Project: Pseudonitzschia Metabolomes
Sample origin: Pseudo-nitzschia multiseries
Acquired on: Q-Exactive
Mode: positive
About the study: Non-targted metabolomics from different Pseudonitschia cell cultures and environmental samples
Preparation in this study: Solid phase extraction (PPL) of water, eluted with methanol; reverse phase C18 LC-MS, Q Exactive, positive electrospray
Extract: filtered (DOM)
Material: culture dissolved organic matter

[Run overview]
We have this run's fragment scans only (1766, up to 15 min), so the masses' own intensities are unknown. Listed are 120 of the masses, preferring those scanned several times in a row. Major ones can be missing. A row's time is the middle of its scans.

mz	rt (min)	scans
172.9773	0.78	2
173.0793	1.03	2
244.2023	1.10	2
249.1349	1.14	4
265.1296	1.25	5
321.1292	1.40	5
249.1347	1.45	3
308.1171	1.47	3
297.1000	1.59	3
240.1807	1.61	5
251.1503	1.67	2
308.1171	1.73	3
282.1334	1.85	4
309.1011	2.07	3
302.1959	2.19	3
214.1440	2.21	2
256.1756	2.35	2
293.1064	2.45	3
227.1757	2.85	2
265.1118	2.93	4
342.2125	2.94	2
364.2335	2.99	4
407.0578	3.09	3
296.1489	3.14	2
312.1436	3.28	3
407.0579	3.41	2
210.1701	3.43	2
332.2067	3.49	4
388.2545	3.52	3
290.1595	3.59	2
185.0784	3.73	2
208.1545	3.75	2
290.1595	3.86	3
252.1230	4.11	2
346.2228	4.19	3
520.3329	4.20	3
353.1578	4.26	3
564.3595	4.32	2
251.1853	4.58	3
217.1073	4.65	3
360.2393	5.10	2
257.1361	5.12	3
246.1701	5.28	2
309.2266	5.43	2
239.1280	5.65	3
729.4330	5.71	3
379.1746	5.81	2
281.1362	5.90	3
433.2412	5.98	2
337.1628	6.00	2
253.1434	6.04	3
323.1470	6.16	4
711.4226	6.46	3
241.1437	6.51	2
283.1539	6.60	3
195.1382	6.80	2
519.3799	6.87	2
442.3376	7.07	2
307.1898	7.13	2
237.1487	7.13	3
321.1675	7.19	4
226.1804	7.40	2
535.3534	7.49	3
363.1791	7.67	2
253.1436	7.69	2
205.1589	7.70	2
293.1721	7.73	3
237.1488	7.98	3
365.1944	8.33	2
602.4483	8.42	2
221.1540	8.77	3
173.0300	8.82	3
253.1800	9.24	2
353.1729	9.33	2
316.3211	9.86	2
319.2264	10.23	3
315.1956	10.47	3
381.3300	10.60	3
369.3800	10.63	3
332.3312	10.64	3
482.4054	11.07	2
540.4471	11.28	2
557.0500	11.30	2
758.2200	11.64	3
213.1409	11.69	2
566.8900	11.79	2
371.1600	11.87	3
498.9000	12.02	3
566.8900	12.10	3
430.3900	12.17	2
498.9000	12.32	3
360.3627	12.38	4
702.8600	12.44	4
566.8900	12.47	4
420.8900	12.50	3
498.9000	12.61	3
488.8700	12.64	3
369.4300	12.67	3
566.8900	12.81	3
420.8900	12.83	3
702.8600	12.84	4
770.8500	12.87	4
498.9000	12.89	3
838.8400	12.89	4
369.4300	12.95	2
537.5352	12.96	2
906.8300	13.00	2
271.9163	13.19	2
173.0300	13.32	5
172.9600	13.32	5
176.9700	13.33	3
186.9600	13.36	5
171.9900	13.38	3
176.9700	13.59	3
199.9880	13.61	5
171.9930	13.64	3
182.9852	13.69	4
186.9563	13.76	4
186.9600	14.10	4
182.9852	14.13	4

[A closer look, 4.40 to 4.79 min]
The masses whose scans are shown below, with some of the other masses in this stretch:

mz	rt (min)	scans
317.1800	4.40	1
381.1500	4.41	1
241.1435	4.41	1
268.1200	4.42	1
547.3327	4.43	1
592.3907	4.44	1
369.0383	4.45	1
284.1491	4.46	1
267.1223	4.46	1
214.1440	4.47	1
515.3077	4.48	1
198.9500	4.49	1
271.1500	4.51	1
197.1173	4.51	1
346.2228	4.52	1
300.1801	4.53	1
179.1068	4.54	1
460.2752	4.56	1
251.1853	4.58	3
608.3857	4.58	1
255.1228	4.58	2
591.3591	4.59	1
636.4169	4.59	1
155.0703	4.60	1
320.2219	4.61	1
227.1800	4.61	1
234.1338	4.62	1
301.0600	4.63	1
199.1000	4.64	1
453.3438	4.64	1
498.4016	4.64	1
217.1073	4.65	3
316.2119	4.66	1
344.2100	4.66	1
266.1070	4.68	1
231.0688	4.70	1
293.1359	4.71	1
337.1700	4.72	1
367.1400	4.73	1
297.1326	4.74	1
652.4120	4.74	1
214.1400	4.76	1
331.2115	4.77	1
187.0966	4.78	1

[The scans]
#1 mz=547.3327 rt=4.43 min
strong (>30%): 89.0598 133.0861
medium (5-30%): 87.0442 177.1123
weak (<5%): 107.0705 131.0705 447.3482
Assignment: Fragment formulas: 177.1123 C8H17O4+, 133.0861 C6H13O3+, 89.0598 C4H9O2+, 87.0442 C4H7O2+. Likely dodecaethylene glycol, OCCOCCOCCOCCOCCOCCOCCOCCOCCOCCOCCOCCO (C24H50O13, [M+H]+). Estimated probability 0.84. Likely class: Organooxygen compounds.
Candidates for C24H50O13 [M+H]+, with the chance of each: dodecaethylene glycol, OCCOCCOCCOCCOCCOCCOCCOCCOCCOCCOCCOCCO 0.84; something else 0.16

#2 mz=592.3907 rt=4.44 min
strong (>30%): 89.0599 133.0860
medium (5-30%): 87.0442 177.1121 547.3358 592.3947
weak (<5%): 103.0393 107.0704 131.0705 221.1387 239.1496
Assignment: Assigned product ions: 177.1121 C8H17O4+, 133.0860 C6H13O3+, 89.0599 C4H9O2+, 87.0442 C4H7O2+. [M+NH4]+ of C26H54O13; a weak lead is OCCOCCOCCOCCOCCOCCCCOCCOCCOCCOCCOCCOCCO or something close to it. Estimated probability 0.50. Likely class: Organooxygen compounds.

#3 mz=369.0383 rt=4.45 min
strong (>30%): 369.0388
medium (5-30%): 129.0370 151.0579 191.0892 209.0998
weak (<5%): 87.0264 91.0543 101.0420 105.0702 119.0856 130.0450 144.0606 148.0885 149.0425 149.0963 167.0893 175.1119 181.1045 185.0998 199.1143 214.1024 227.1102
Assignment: By mass alone: 149.0963 C10H13O+, 119.0856 C9H11+, 105.0702 C8H9+, 91.0543 C7H7+. Ranked ion formulas (unconfirmed): C16H18O4PS2+ 0.31; C17H18ClO3S2+ 0.24.

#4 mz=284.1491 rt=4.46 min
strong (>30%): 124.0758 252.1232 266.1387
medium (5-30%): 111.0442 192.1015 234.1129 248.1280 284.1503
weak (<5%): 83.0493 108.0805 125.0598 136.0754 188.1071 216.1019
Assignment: Assigned product ions: 266.1387 C14H20NO4+, 252.1232 C13H18NO4+. Ion formula probably C14H22NO5+. Estimated probability 0.53.

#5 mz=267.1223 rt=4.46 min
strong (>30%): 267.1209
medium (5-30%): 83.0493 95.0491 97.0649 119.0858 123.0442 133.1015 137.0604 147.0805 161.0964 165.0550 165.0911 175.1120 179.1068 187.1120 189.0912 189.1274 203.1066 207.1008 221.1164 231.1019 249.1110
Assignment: Neutral losses: H2O to 249.1110, 2 H2O to 231.1019, CH2O2 to 221.1164, CH2O2 + H2O to 203.1066. By mass alone: 137.0604 C8H9O2+, 133.1015 C10H13+, 123.0442 C7H7O2+, 119.0858 C9H11+, 83.0493 C5H7O+.

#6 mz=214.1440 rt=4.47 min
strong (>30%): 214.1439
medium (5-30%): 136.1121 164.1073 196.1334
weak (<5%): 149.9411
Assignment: Peaks explained: 196.1334 C11H18NO2+, 164.1073 C10H14NO+. C11H20NO3+; most likely C11H19NO3 as [M+H]+. No structure assigned. Estimated probability 0.93.

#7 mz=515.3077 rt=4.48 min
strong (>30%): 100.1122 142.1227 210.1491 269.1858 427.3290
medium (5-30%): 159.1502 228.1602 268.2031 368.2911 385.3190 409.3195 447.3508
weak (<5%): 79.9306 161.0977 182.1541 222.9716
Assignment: Assigned product ions: 427.3290 C22H43N4O4+, 269.1858 C14H25N2O3+, 142.1227 C8H16NO+, 100.1122 C6H14N+. C24H43N4O8+; most likely C24H42N4O8 as [M+H]+. No structure assigned. Estimated probability 0.94.
Candidates for C24H42N4O8 [M+H]+, with the chance of each: O=C(O)CC(=O)NCCCCCCNC(=O)CCCCC(=O)NCCCCCCNC(=O)CC(=O)O (in silico) 0.18; something else 0.82

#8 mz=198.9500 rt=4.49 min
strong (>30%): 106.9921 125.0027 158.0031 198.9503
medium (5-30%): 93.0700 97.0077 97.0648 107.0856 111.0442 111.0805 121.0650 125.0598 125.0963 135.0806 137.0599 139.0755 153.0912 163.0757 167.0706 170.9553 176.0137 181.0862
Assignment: Not annotated.

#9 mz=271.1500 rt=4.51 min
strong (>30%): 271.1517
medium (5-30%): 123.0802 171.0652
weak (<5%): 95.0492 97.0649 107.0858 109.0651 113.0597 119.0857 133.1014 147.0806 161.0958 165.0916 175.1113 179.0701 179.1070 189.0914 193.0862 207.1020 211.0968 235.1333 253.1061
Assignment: By mass alone: 165.0916 C10H13O2+, 133.1014 C10H13+, 119.0857 C9H11+, 107.0858 C8H11+.

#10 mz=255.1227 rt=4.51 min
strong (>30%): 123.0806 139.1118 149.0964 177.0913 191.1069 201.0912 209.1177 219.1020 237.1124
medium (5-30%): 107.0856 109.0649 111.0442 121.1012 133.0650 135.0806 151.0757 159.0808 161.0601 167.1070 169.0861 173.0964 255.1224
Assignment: Fragments: 219.1020 C13H15O3+, 201.0912 C13H13O2+, 191.1069 C12H15O2+. Composition C13H19O5+; not identified further. Estimated probability 1.00.

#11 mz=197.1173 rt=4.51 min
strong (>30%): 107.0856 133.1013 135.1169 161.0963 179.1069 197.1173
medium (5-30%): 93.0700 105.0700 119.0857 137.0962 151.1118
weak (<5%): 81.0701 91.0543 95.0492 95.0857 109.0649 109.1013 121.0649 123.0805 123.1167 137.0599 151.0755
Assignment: Loliolide, C11H16O3, [M+H]+, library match (level 2). SMILES CC1(C)CC(O)CC2(C)OC(=O)C=C12. Belongs to Organoheterocyclic compounds > Benzofurans.

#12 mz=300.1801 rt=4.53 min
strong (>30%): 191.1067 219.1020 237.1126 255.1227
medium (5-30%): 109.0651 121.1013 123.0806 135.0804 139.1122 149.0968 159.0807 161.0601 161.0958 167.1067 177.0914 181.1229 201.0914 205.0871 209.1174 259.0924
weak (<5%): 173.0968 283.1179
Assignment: Neutral losses: C2H7N to 255.1227, C3H9NO2 to 209.1174. Ion formula probably C15H26NO5+. This ion alone may not settle the call. Estimated probability 0.72.

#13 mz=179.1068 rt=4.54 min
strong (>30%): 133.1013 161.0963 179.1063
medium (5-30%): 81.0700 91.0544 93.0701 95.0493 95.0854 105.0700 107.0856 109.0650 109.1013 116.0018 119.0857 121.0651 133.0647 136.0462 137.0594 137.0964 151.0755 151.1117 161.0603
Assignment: Appears at about the same time as scan 11, and together they fit one molecule, C11H16O3, as [M+H]+ there and [M+H-H2O]+ here. The ion is then C11H15O2+.

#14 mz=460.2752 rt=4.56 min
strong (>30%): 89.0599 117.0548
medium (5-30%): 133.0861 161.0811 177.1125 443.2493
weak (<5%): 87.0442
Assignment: Fragments: 161.0811 C7H13O4+, 133.0861 C6H13O3+, 117.0548 C5H9O3+, 89.0599 C4H9O2+. Likely COC(=O)COCCOCCOCCOCCOCCOCCOCCOCCO (C19H38O11, [M+NH4]+). Estimated probability 0.74. Likely class: Carboxylic acids and derivatives.
Candidates for C19H38O11 [M+NH4]+, with the chance of each: COC(=O)COCCOCCOCCOCCOCCOCCOCCOCCO 0.74; O=C(O)CCOCCOCCOCCOCCOCCOCCOCCOCCO 0.05; something else 0.21

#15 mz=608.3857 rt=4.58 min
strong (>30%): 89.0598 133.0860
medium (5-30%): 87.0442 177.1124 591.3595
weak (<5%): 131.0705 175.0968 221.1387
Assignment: Peaks explained: 177.1124 C8H17O4+, 133.0860 C6H13O3+, 89.0598 C4H9O2+, 87.0442 C4H7O2+. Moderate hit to HO-PEG13-OH, OCCOCCOCCOCCOCCOCCOCCOCCOCCOCCOCCOCCOCCO; C26H54O14 as [M+NH4]+. The formula is firmer than the structure.

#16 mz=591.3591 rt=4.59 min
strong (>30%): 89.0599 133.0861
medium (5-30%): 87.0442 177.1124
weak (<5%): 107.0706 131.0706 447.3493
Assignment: Comes out with scan 15, and the two masses fit one molecule, C26H54O14, as [M+NH4]+ there and [M+H]+ here. Peaks explained: 133.0861 C6H13O3+, 89.0599 C4H9O2+. [M+H]+ of HO-PEG13-OH (C26H54O14); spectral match. OCCOCCOCCOCCOCCOCCOCCOCCOCCOCCOCCOCCOCCO No standard was run, so an isomer is possible.

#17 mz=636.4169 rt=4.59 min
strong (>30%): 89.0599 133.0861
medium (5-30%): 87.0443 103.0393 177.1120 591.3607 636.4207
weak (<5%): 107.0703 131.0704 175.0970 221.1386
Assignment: Assigned product ions: 177.1120 C8H17O4+, 133.0861 C6H13O3+, 89.0599 C4H9O2+, 87.0443 C4H7O2+. C28H62NO14+; most likely C28H58O14 as [M+NH4]+. No structure assigned. Estimated probability 0.93. Likely class: Organooxygen compounds.
Candidates for C28H58O14 [M+NH4]+, with the chance of each: CCOCCOCCOCCOCCOCCOCCOCCOCCOCCOCCOCCOCCOCCO 0.19; OCCOCCOCCOCCOCCOCCOCCCCOCCOCCOCCOCCOCCOCCO (in silico) 0.13; something else 0.68

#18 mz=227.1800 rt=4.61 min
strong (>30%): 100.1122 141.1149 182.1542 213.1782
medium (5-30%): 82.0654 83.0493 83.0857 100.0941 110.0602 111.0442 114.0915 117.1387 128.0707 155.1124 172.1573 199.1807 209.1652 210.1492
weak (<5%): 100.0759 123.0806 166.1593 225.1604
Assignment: By mass alone: 83.0857 C6H11+.

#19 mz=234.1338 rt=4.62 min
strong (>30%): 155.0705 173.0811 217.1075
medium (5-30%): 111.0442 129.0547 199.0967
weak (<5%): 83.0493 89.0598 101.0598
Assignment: Composition C10H20NO5+; not identified further. Estimated probability 1.00.

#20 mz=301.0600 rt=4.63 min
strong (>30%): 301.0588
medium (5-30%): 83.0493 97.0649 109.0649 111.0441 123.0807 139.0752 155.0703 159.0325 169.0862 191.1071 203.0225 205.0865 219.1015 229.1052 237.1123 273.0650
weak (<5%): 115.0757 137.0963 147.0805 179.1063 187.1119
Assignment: Reads as metal adduct ion. A better scan would help confirm this. Estimated probability 0.74.

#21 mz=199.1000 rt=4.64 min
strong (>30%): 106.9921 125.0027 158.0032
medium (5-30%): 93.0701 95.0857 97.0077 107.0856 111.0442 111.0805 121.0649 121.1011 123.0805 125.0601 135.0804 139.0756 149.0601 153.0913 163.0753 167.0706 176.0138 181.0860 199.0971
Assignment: By mass alone: 121.1011 C9H13+, 107.0856 C8H11+, 95.0857 C7H11+, 93.0701 C7H9+.

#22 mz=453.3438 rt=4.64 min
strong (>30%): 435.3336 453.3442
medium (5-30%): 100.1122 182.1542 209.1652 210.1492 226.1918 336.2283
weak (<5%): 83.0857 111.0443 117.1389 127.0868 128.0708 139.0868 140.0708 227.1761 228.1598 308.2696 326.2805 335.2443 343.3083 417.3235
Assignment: Fragment formulas: 435.3336 C24H43N4O3+, 210.1492 C12H20NO2+, 209.1652 C12H21N2O+, 100.1122 C6H14N+. Composition C24H45N4O4+; not identified further. Estimated probability 1.00. Likely class: Lactams.

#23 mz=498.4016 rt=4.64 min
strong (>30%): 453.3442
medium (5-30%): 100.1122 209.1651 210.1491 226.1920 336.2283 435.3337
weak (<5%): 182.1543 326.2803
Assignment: Neutral losses: C2H7N to 453.3442. Ion formula probably C25H56NO8+. This spectrum alone may not be enough to confirm it. Estimated probability 0.54.
Candidates for C25H52O8 [M+NH4]+, with the chance of each: CCCCCCCCCCCOCCOCCOCCOCCOCCOCCOCCO 0.29; something else 0.71

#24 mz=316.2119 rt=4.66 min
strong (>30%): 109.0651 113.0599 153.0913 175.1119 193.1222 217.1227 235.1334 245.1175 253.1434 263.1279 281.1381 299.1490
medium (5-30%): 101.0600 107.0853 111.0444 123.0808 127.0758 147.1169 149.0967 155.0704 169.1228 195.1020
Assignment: Ion formula probably C16H30NO5+. This ion alone may not settle the call. Estimated probability 0.64.

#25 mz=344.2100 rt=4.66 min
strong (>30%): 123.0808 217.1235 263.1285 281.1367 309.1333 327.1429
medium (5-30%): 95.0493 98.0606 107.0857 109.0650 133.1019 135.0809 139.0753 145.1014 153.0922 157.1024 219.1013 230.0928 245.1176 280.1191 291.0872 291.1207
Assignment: By mass alone: 135.0809 C9H11O+, 123.0808 C8H11O+, 109.0650 C7H9O+, 107.0857 C8H11+, 98.0606 C5H8NO+.

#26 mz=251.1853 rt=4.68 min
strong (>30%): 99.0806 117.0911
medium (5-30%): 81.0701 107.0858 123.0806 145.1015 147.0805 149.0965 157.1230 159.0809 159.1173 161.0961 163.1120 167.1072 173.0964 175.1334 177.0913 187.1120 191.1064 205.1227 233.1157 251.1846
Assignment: Fragment formulas: 117.0911 C6H13O2+, 99.0806 C6H11O+. C12H27O5+; most likely C12H26O5 as [M+H]+. No structure assigned. Estimated probability 0.96. Likely class: Organooxygen compounds.

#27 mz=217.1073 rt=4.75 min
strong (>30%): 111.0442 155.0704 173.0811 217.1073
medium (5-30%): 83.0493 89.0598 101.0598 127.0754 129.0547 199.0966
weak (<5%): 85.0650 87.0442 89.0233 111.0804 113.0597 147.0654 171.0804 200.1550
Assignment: Fragment formulas: 173.0811 C8H13O4+, 155.0704 C8H11O3+. Composition C10H17O5+; not identified further. May be an in-source fragment. Estimated probability 0.99.

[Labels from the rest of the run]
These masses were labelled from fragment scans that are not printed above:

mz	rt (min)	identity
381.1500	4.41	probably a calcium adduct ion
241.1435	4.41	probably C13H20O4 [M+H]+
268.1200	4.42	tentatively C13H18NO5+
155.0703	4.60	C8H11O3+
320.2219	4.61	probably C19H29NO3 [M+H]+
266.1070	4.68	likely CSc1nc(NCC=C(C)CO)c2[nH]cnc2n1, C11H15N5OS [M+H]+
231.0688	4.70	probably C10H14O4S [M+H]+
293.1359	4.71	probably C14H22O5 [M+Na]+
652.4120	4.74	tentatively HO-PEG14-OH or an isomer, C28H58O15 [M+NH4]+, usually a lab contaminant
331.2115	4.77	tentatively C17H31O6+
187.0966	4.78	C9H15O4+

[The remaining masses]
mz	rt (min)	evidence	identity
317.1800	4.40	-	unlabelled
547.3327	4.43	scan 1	likely dodecaethylene glycol, C24H50O13 [M+H]+, usually a lab contaminant
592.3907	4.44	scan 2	tentatively OCCOCCOCCOCCOCCOCCCCOCCOCCOCCOCCOCCOCCO or an isomer, C26H54O13 [M+NH4]+, usually a lab contaminant
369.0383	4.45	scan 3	unlabelled
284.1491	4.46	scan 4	tentatively C14H22NO5+
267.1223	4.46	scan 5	unlabelled
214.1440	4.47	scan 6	probably C11H19NO3 [M+H]+
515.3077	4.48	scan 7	probably C24H42N4O8 [M+H]+
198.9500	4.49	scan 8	unlabelled
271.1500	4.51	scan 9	unlabelled
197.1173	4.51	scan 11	putatively Loliolide, C11H16O3 [M+H]+
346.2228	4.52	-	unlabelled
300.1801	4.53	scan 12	tentatively C15H26NO5+
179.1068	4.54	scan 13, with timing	probably [M+H-H2O]+ of the molecule that gives 197.1173 (putatively Loliolide)
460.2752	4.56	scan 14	likely COC(=O)COCCOCCOCCOCCOCCOCCOCCOCCO, C19H38O11 [M+NH4]+, usually a lab contaminant
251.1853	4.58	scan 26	probably C12H26O5 [M+H]+
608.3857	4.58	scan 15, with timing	probably [M+NH4]+ of the molecule that gives 591.3591 (putatively HO-PEG13-OH), usually a lab contaminant
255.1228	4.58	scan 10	C13H19O5+
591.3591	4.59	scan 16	putatively HO-PEG13-OH, C26H54O14 [M+H]+, usually a lab contaminant
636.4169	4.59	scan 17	probably C28H58O14 [M+NH4]+, in a PEG-type series, so probably a contaminant
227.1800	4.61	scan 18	unlabelled
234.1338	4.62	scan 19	C10H20NO5+
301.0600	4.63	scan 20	probably a metal adduct ion
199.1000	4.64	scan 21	unlabelled
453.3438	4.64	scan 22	C24H45N4O4+
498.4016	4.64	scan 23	tentatively C25H56NO8+
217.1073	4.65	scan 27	C10H17O5+
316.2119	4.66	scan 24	tentatively C16H30NO5+
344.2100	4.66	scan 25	unlabelled
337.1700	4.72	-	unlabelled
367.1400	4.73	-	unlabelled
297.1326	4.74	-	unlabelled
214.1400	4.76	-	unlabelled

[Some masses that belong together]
- At 4.51 min, 2 masses probably come from one molecule, putatively Loliolide (C11H16O3): 197.1173 [M+H]+ and 179.1068 [M+H-H2O]+.
- At 4.59 min, 2 masses probably come from one molecule, putatively HO-PEG13-OH (C26H54O14), usually a lab contaminant: 591.3591 [M+H]+ and 608.3857 [M+NH4]+.